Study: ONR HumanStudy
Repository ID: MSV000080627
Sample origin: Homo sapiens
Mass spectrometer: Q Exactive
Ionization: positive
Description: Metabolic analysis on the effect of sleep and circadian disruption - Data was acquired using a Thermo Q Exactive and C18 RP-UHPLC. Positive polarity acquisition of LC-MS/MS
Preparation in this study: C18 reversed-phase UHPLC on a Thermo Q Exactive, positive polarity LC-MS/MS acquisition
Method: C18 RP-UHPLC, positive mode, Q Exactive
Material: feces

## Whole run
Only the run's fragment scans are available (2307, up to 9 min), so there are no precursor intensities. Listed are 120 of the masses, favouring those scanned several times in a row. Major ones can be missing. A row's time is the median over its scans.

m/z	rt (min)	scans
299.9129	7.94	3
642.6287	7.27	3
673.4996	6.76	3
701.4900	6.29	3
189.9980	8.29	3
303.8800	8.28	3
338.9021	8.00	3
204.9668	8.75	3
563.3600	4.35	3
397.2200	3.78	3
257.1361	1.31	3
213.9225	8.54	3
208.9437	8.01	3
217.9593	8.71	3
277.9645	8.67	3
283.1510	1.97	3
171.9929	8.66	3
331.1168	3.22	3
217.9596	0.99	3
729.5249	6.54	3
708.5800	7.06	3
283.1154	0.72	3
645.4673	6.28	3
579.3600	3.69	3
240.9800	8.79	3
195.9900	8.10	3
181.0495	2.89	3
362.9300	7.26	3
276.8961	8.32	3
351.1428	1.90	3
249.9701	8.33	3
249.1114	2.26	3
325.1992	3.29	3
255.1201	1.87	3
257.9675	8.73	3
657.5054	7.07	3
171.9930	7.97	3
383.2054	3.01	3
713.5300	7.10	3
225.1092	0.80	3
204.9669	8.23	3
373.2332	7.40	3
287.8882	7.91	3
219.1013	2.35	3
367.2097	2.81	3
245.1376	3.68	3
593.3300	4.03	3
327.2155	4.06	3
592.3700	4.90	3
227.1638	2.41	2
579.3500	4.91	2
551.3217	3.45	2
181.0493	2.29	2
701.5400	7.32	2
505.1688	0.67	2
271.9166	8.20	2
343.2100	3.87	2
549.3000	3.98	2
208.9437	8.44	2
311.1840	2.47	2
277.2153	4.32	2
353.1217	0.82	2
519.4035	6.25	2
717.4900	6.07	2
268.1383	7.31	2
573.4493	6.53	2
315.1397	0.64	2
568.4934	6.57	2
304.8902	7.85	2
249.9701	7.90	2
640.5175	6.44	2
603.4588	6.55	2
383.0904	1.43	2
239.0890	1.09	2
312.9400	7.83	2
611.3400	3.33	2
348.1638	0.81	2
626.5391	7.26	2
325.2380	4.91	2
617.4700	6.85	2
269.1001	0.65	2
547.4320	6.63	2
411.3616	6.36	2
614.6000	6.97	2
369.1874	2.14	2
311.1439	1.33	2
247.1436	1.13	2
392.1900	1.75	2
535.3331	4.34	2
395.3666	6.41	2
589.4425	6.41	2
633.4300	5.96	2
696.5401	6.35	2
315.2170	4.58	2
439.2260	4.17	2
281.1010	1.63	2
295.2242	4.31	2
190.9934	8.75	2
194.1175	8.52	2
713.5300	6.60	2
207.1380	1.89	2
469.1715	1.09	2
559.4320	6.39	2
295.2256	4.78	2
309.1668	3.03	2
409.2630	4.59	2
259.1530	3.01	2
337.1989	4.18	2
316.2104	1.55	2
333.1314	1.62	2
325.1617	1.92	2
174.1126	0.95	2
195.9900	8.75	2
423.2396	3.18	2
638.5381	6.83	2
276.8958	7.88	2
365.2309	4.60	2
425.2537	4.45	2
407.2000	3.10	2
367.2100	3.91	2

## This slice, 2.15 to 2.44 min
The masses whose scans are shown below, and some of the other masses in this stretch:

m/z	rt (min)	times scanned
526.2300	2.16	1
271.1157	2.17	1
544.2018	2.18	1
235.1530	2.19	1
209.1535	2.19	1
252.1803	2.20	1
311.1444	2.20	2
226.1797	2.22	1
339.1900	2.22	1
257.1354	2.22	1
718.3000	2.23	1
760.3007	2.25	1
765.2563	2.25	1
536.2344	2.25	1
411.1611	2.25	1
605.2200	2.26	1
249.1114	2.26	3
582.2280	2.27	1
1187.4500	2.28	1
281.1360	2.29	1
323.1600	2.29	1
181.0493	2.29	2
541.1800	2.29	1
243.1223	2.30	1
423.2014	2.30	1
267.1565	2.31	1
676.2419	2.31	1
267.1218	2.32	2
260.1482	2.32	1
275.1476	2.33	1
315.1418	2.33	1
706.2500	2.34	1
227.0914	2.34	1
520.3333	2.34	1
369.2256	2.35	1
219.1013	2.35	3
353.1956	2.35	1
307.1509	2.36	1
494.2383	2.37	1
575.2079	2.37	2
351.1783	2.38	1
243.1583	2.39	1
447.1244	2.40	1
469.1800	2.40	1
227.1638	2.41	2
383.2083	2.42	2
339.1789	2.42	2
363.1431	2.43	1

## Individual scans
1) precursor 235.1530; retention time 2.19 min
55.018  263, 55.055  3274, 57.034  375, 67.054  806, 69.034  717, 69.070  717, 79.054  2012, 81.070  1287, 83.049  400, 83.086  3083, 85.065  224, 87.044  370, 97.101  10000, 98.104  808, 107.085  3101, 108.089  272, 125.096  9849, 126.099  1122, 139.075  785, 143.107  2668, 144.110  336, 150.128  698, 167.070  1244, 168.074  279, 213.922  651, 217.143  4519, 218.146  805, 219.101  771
Tentatively the lipid MG 8:0;O (C11H22O5, [M+H]+).
Annotated peaks:
- 55.055 C4H7+
- 67.054 C5H7+
- 69.034 C4H5O+
- 69.070 C5H9+
- 79.054 C6H7+
- 81.070 C6H9+
- 83.086 C6H11+
- 97.101 C7H13+
- 107.085 C8H11+
- 139.075 C8H11O2+
- 143.107 C8H15O2+ loss of C3H8O3
- 217.143 C11H21O4+ loss of H2O

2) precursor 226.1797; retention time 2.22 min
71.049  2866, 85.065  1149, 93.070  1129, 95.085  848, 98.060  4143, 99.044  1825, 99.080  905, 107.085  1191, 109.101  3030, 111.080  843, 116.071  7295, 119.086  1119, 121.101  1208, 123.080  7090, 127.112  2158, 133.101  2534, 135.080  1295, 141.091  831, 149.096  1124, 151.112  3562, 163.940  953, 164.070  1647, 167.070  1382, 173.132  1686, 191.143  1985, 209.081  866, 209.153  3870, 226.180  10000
The ion is C13H24NO2+.
Annotated peaks:
- 71.049 C4H7O+
- 85.065 C5H9O+
- 93.070 C7H9+
- 95.085 C7H11+
- 99.044 C5H7O2+
- 99.080 C6H11O+
- 107.085 C8H11+
- 109.101 C8H13+
- 111.080 C7H11O+
- 119.086 C9H11+
- 127.112 C8H15O+ loss of C5H9NO
- 133.101 C10H13+
- 141.091 C8H13O2+ loss of C5H11N
- 151.112 C10H15O+ loss of C3H9NO
- 173.132 C13H17+ loss of 2 H2O + NH3
- 191.143 C13H19O+ loss of H2O + NH3
- 209.153 C13H21O2+ loss of NH3
- 226.180 C13H24NO2+ precursor

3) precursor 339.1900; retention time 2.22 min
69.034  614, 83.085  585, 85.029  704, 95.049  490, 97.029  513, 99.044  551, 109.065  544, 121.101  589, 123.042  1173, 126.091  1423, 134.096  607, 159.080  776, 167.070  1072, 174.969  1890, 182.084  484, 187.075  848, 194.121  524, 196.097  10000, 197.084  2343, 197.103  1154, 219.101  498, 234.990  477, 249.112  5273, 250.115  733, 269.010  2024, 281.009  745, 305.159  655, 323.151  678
Low-mass fragments fit 134.096 C9H12N+, 85.029 C4H5O2+, 83.085 C6H11+. No confident formula. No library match.

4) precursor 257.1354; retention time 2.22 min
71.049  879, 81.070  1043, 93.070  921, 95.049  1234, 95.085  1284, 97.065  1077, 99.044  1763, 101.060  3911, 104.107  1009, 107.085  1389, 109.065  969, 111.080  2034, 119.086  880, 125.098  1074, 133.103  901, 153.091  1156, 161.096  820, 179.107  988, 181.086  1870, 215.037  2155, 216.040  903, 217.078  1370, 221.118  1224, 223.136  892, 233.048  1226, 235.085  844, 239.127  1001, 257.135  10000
Elutes with scan 1, and the two masses fit one molecule, C11H22O5, as [M+H]+ there and [M+Na]+ here. That would make the ion C11H22NaO5+.
Annotated peaks:
- 71.049 C4H7O+
- 81.070 C6H9+
- 93.070 C7H9+
- 95.049 C6H7O+
- 95.085 C7H11+
- 97.065 C6H9O+
- 99.044 C5H7O2+
- 101.060 C5H9O2+
- 107.085 C8H11+
- 109.065 C7H9O+
- 111.080 C7H11O+
- 119.086 C9H11+
- 153.091 C9H13O2+
- 161.096 C11H13O+
- 179.107 C11H15O2+
- 257.135 C11H22NaO5+ precursor

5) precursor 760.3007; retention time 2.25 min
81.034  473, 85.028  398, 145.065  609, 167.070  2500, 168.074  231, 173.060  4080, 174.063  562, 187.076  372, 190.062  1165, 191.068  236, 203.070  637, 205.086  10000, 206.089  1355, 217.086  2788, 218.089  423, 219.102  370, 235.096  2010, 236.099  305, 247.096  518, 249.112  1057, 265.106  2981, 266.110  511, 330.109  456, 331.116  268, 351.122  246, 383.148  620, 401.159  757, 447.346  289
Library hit: Eleutheroside E; C34H46O18; [M+NH4]+; COc1cc(C2OCC3C(c4cc(OC)c(OC5OC(CO)C(O)C(O)C5O)c(OC)c4)OCC23)cc(OC)c1OC1OC(CO)C(O)C(O)C1O. Stereochemistry is not determined.
Annotated peaks:
- 81.034 C5H5O+
- 85.028 C4H5O2+
- 145.065 C10H9O+
- 167.070 C9H11O3+
- 173.060 C11H9O2+
- 187.076 C12H11O2+
- 203.070 C12H11O3+
- 205.086 C12H13O3+
- 217.086 C13H13O3+
- 219.102 C13H15O3+
- 235.096 C13H15O4+
- 247.096 C14H15O4+
- 265.106 C14H17O5+
- 331.116 C18H19O6+
- 351.122 C21H19O5+
- 383.148 C22H23O6+
- 401.159 C22H25O7+

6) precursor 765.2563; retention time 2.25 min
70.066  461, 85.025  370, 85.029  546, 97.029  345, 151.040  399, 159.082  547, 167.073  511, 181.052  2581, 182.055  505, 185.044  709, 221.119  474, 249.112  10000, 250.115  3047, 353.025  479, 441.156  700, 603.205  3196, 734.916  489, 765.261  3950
Elutes with scan 5, and the two masses fit one molecule, C34H46O18, as [M+NH4]+ there and [M+Na]+ here. Likely Eleutheroside E, COc1cc(C2OCC3C(c4cc(OC)c(OC5OC(CO)C(O)C(O)C5O)c(OC)c4)OCC23)cc(OC)c1OC1OC(CO)C(O)C(O)C1O or a close isomer (C34H46O18, [M+Na]+). Class: Lignan glycosides.
Annotated peaks:
- 85.029 C4H5O2+
- 185.044 C8H9O5+
- 603.205 C28H36NaO13+
- 765.261 C34H46NaO18+ precursor

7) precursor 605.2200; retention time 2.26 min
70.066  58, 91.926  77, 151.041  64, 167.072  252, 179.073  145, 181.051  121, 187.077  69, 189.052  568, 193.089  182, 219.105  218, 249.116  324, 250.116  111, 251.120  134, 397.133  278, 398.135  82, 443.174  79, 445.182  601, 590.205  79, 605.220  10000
The ion is C28H38NaO13+. This scan alone may not settle the call.

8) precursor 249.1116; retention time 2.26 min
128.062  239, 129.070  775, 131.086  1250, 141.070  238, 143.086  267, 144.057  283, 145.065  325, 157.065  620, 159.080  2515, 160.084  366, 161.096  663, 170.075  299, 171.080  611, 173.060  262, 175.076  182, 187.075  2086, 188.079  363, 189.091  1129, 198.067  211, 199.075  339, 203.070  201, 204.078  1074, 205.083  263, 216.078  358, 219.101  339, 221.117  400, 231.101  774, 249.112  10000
The ion is C14H17O4+.
Annotated peaks:
- 129.070 C10H9+
- 131.086 C10H11+
- 141.070 C11H9+
- 143.086 C11H11+
- 145.065 C10H9O+
- 157.065 C11H9O+ loss of C3H8O3
- 159.080 C11H11O+ loss of C3H6O3
- 161.096 C11H13O+ loss of C3H4O3
- 171.080 C12H11O+ loss of C2H6O3
- 173.060 C11H9O2+ loss of C3H8O2
- 175.076 C11H11O2+ loss of C3H6O2
- 187.075 C12H11O2+ loss of C2H6O2
- 189.091 C12H13O2+ loss of C2H4O2
- 199.075 C13H11O2+
- 203.070 C12H11O3+ loss of C2H6O
- 219.101 C13H15O3+ loss of CH2O
- 221.117 C13H17O3+ loss of CO
- 231.101 C14H15O3+ loss of H2O
- 249.112 C14H17O4+ precursor

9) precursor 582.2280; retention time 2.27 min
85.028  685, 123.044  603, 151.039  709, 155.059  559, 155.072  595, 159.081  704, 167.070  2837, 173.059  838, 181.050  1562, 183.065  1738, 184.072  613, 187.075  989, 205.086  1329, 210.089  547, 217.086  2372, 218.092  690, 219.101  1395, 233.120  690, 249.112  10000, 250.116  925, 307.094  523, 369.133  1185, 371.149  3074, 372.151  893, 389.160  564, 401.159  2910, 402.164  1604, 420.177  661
Losses from the precursor: C6H12O6 to 402.164. Low-mass fragments fit 85.028 C4H5O2+. Candidate ion formulas, none certain: C38H32NO5+ 0.13. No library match.

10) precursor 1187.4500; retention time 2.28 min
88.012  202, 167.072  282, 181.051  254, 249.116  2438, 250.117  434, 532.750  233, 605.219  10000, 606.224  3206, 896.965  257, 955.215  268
The ion is C56H76NaO26+. Some main peaks are unassigned, so the spectrum may be mixed.

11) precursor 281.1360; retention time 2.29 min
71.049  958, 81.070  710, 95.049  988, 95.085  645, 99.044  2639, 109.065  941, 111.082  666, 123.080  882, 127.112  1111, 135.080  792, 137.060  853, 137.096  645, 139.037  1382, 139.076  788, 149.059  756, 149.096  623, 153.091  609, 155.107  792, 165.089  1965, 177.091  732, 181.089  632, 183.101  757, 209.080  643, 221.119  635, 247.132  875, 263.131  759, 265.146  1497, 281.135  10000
Ion C13H22NaO5+, likely [M+Na]+ of C13H22O5; structure open. This scan alone may not settle the call.
Annotated peaks:
- 71.049 C4H7O+
- 81.070 C6H9+
- 95.049 C6H7O+
- 95.085 C7H11+
- 99.044 C5H7O2+
- 109.065 C7H9O+
- 111.082 C7H11O+
- 127.112 C8H15O+
- 135.080 C9H11O+
- 137.060 C8H9O2+
- 137.096 C9H13O+
- 139.037 C5H8NaO3+
- 139.076 C8H11O2+
- 149.059 C9H9O2+
- 153.091 C9H13O2+
- 155.107 C9H15O2+
- 165.089 C8H14NaO2+
- 177.091 C11H13O2+
- 183.101 C10H15O3+ loss of C3H7NaO2
- 221.119 C13H17O3+
- 281.135 C13H22NaO5+ precursor

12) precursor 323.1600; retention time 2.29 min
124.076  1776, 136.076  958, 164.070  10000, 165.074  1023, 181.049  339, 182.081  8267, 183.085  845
Best ion formula, uncertain: C16H23N2O5+.
Annotated peaks:
- 124.076 C7H10NO+
- 136.076 C8H10NO+
- 164.070 C9H10NO2+
- 182.081 C9H12NO3+

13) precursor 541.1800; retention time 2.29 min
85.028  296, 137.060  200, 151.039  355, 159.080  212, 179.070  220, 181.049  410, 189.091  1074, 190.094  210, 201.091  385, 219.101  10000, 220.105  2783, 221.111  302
Candidate ion formulas, none certain: C27H29N2O10+ 0.09. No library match.

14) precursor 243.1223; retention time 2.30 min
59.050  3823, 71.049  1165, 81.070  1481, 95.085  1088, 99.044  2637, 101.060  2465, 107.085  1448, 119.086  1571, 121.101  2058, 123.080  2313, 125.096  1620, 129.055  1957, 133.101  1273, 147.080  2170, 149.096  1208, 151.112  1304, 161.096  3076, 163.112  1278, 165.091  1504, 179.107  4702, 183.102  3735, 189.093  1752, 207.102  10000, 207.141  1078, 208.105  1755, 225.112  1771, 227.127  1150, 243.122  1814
Ion C12H19O5+, likely [M+H]+ of C12H18O5; structure open.
Annotated peaks:
- 59.050 C3H7O+
- 71.049 C4H7O+
- 81.070 C6H9+
- 95.085 C7H11+
- 99.044 C5H7O2+
- 101.060 C5H9O2+
- 107.085 C8H11+
- 119.086 C9H11+
- 129.055 C6H9O3+
- 133.101 C10H13+
- 147.080 C10H11O+
- 151.112 C10H15O+ loss of C2H4O4
- 161.096 C11H13O+
- 163.112 C11H15O+ loss of CH4O4
- 165.091 C10H13O2+ loss of C2H6O3
- 179.107 C11H15O2+ loss of CH2O2 + H2O
- 183.102 C10H15O3+ loss of C2H4O2
- 207.102 C12H15O3+ loss of 2 H2O
- 225.112 C12H17O4+ loss of H2O
- 243.122 C12H19O5+ precursor

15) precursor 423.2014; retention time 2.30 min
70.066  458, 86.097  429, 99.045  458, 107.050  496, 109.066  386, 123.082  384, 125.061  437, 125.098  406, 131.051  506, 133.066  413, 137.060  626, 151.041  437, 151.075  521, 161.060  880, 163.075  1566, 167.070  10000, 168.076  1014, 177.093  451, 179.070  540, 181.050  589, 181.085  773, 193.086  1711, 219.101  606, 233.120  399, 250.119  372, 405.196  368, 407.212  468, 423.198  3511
[M+H]+ of C22H30O8; best candidate, uncertain: 5,5'-Dimethoxysecoisolariciresinol, COc1cc(CC(CO)C(CO)Cc2cc(OC)c(O)c(OC)c2)cc(OC)c1O.
Annotated peaks:
- 99.045 C5H7O2+
- 107.050 C7H7O+
- 137.060 C8H9O2+
- 151.075 C9H11O2+
- 161.060 C10H9O2+
- 163.075 C10H11O2+
- 167.070 C9H11O3+
- 179.070 C10H11O3+
- 181.050 C9H9O4+
- 181.085 C10H13O3+
- 193.086 C11H13O3+
- 219.101 C13H15O3+
- 423.198 C22H31O8+ precursor
Chance of each structure for C22H30O8 [M+H]+:
- 5,5'-Dimethoxysecoisolariciresinol, COc1cc(CC(CO)C(CO)Cc2cc(OC)c(O)c(OC)c2)cc(OC)c1O: 0.53
- COc1cc(CC(O)C(O)CC(O)CCc2cc(OC)c(O)c(OC)c2)ccc1O: 0.04
- not listed: 0.43

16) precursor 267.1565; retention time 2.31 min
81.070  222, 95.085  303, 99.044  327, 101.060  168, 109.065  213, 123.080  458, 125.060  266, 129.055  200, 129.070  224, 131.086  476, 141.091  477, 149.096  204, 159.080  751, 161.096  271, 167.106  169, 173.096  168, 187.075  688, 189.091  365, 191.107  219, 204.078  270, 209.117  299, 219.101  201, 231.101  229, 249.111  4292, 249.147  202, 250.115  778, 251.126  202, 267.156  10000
The ion is C13H24NaO4+. This ion alone may not settle the call.

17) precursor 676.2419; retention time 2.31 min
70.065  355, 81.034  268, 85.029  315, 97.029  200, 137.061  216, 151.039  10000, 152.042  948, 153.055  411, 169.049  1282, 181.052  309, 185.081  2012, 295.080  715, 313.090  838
Ion C29H42NO17+, likely [M+NH4]+ of C29H38O17; structure open.
Annotated peaks:
- 151.039 C8H7O3+
- 153.055 C8H9O3+
- 169.049 C8H9O4+
- 185.081 C9H13O4+
- 295.080 C14H15O7+
- 313.090 C14H17O8+

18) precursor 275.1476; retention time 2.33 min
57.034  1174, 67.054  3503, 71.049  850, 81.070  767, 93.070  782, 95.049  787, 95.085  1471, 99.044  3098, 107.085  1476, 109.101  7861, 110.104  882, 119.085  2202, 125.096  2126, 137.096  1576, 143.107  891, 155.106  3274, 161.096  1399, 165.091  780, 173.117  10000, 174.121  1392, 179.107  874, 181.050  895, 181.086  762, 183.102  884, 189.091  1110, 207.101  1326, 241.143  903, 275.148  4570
Best ion formula, uncertain: C13H23O6+.
Annotated peaks:
- 57.034 C3H5O+
- 67.054 C5H7+
- 71.049 C4H7O+
- 81.070 C6H9+
- 93.070 C7H9+
- 95.049 C6H7O+
- 95.085 C7H11+
- 99.044 C5H7O2+
- 107.085 C8H11+
- 109.101 C8H13+
- 119.085 C9H11+
- 137.096 C9H13O+
- 143.107 C8H15O2+
- 155.106 C9H15O2+
- 161.096 C11H13O+
- 165.091 C10H13O2+
- 173.117 C9H17O3+
- 179.107 C11H15O2+
- 181.086 C10H13O3+
- 183.102 C10H15O3+ loss of C3H8O3
- 189.091 C12H13O2+
- 207.101 C12H15O3+
- 275.148 C13H23O6+ precursor

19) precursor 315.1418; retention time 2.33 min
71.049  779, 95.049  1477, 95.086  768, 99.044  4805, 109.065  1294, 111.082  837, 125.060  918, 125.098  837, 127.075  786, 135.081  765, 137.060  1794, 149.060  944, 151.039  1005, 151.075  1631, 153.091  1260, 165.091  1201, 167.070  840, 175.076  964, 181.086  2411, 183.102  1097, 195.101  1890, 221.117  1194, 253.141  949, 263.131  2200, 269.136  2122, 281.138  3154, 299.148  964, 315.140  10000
Losses from the precursor: CH2O2 to 269.136, C5H8O4 to 183.102, C6H10O5 to 153.091, C6H12O6 to 135.081. Low-mass fragments fit 111.082 C7H11O+, 95.086 C7H11+. No confident formula. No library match.

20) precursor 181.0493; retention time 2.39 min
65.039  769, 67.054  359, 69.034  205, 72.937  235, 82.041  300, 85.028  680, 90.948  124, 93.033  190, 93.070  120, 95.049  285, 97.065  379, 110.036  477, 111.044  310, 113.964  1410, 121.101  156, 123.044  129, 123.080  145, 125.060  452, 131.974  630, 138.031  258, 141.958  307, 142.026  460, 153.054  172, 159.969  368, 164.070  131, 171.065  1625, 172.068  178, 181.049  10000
The ion is C9H9O4+. May be an in-source fragment.
Annotated peaks:
- 65.039 C5H5+
- 67.054 C5H7+
- 69.034 C4H5O+
- 85.028 C4H5O2+ loss of C5H4O2
- 93.033 C6H5O+ loss of C3H4O3
- 93.070 C7H9+ loss of C2O4
- 95.049 C6H7O+ loss of C3H2O3
- 97.065 C6H9O+ loss of C3O3
- 111.044 C6H7O2+ loss of C3H2O2
- 123.044 C7H7O2+ loss of C2H2O2
- 125.060 C7H9O2+ loss of C2O2
- 153.054 C8H9O3+ loss of CO
- 181.049 C9H9O4+ precursor

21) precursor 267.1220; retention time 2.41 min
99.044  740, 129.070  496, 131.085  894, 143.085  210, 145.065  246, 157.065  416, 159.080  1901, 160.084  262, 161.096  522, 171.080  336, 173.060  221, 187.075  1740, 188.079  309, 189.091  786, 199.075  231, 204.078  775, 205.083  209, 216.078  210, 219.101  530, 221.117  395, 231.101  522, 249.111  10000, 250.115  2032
Ion C14H19O5+, likely [M+H]+ of C14H18O5; structure open.
Annotated peaks:
- 99.044 C5H7O2+
- 129.070 C10H9+
- 131.085 C10H11+
- 157.065 C11H9O+
- 159.080 C11H11O+
- 161.096 C11H13O+
- 187.075 C12H11O2+
- 189.091 C12H13O2+ loss of C2H6O3
- 219.101 C13H15O3+ loss of CH4O2
- 231.101 C14H15O3+ loss of 2 H2O
- 249.111 C14H17O4+ loss of H2O

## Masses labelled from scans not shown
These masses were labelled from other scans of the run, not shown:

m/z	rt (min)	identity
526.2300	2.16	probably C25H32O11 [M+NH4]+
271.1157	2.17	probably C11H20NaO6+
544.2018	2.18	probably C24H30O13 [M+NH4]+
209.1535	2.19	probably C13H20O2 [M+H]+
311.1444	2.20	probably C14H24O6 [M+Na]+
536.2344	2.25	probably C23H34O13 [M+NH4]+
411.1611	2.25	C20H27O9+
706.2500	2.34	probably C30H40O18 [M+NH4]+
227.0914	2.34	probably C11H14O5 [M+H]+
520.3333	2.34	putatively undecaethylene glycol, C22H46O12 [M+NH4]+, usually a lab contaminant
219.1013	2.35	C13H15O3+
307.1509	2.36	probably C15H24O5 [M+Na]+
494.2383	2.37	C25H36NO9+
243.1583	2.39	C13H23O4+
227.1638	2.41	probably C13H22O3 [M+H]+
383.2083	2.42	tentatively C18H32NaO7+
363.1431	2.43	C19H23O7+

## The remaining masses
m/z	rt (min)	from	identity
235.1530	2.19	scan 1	tentatively MG 8:0;O, C11H22O5 [M+H]+
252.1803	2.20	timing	probably [M+NH4]+ of the molecule that gives 235.1530 (tentatively MG 8:0;O)
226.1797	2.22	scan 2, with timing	probably [M+NH4]+ of the molecule that gives 209.1535 (C13H20O2)
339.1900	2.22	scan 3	unlabelled
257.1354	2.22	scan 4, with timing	probably [M+Na]+ of the molecule that gives 235.1530 (tentatively MG 8:0;O)
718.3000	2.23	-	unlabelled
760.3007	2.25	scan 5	putatively Eleutheroside E or an isomer, C34H46O18 [M+NH4]+
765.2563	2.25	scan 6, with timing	probably [M+Na]+ of the molecule that gives 760.3007 (putatively Eleutheroside E or an isomer)
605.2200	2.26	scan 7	probably C28H38NaO13+
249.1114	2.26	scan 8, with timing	probably [M+H-H2O]+ of the molecule that gives 267.1218 (C14H18O5)
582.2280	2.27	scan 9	unlabelled
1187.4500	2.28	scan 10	probably C56H76NaO26+ (the spectrum may be mixed)
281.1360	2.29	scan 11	probably C13H22O5 [M+Na]+
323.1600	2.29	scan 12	tentatively C16H23N2O5+
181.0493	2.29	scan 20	C9H9O4+
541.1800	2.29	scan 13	unlabelled
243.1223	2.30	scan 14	probably C12H18O5 [M+H]+
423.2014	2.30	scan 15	tentatively 5,5'-Dimethoxysecoisolariciresinol, C22H30O8 [M+H]+
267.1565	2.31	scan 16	probably C13H24NaO4+
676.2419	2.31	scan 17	probably C29H38O17 [M+NH4]+
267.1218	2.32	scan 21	probably C14H18O5 [M+H]+
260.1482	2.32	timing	probably [M+NH4]+ of the molecule that gives 243.1223 (C12H18O5)
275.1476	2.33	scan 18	tentatively C13H23O6+
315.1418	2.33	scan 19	unlabelled
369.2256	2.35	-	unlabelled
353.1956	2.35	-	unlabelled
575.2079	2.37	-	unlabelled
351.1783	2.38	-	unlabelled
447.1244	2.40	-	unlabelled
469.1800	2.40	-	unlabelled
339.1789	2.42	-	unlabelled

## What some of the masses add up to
- At 2.19 min, 3 masses probably come from one molecule, tentatively MG 8:0;O (C11H22O5): 235.1530 [M+H]+, 257.1354 [M+Na]+ and 252.1803 [M+NH4]+.
- At 2.19 min, 2 masses probably come from one molecule, C13H20O2: 209.1535 [M+H]+ and 226.1797 [M+NH4]+.
- At 2.25 min, 2 masses probably come from one molecule, putatively Eleutheroside E or an isomer (C34H46O18): 760.3007 [M+NH4]+ and 765.2563 [M+Na]+.
- At 2.30 min, 2 masses probably come from one molecule, C12H18O5: 243.1223 [M+H]+ and 260.1482 [M+NH4]+.
- At 2.32 min, 2 masses probably come from one molecule, C14H18O5: 267.1218 [M+H]+ and 249.1114 [M+H-H2O]+.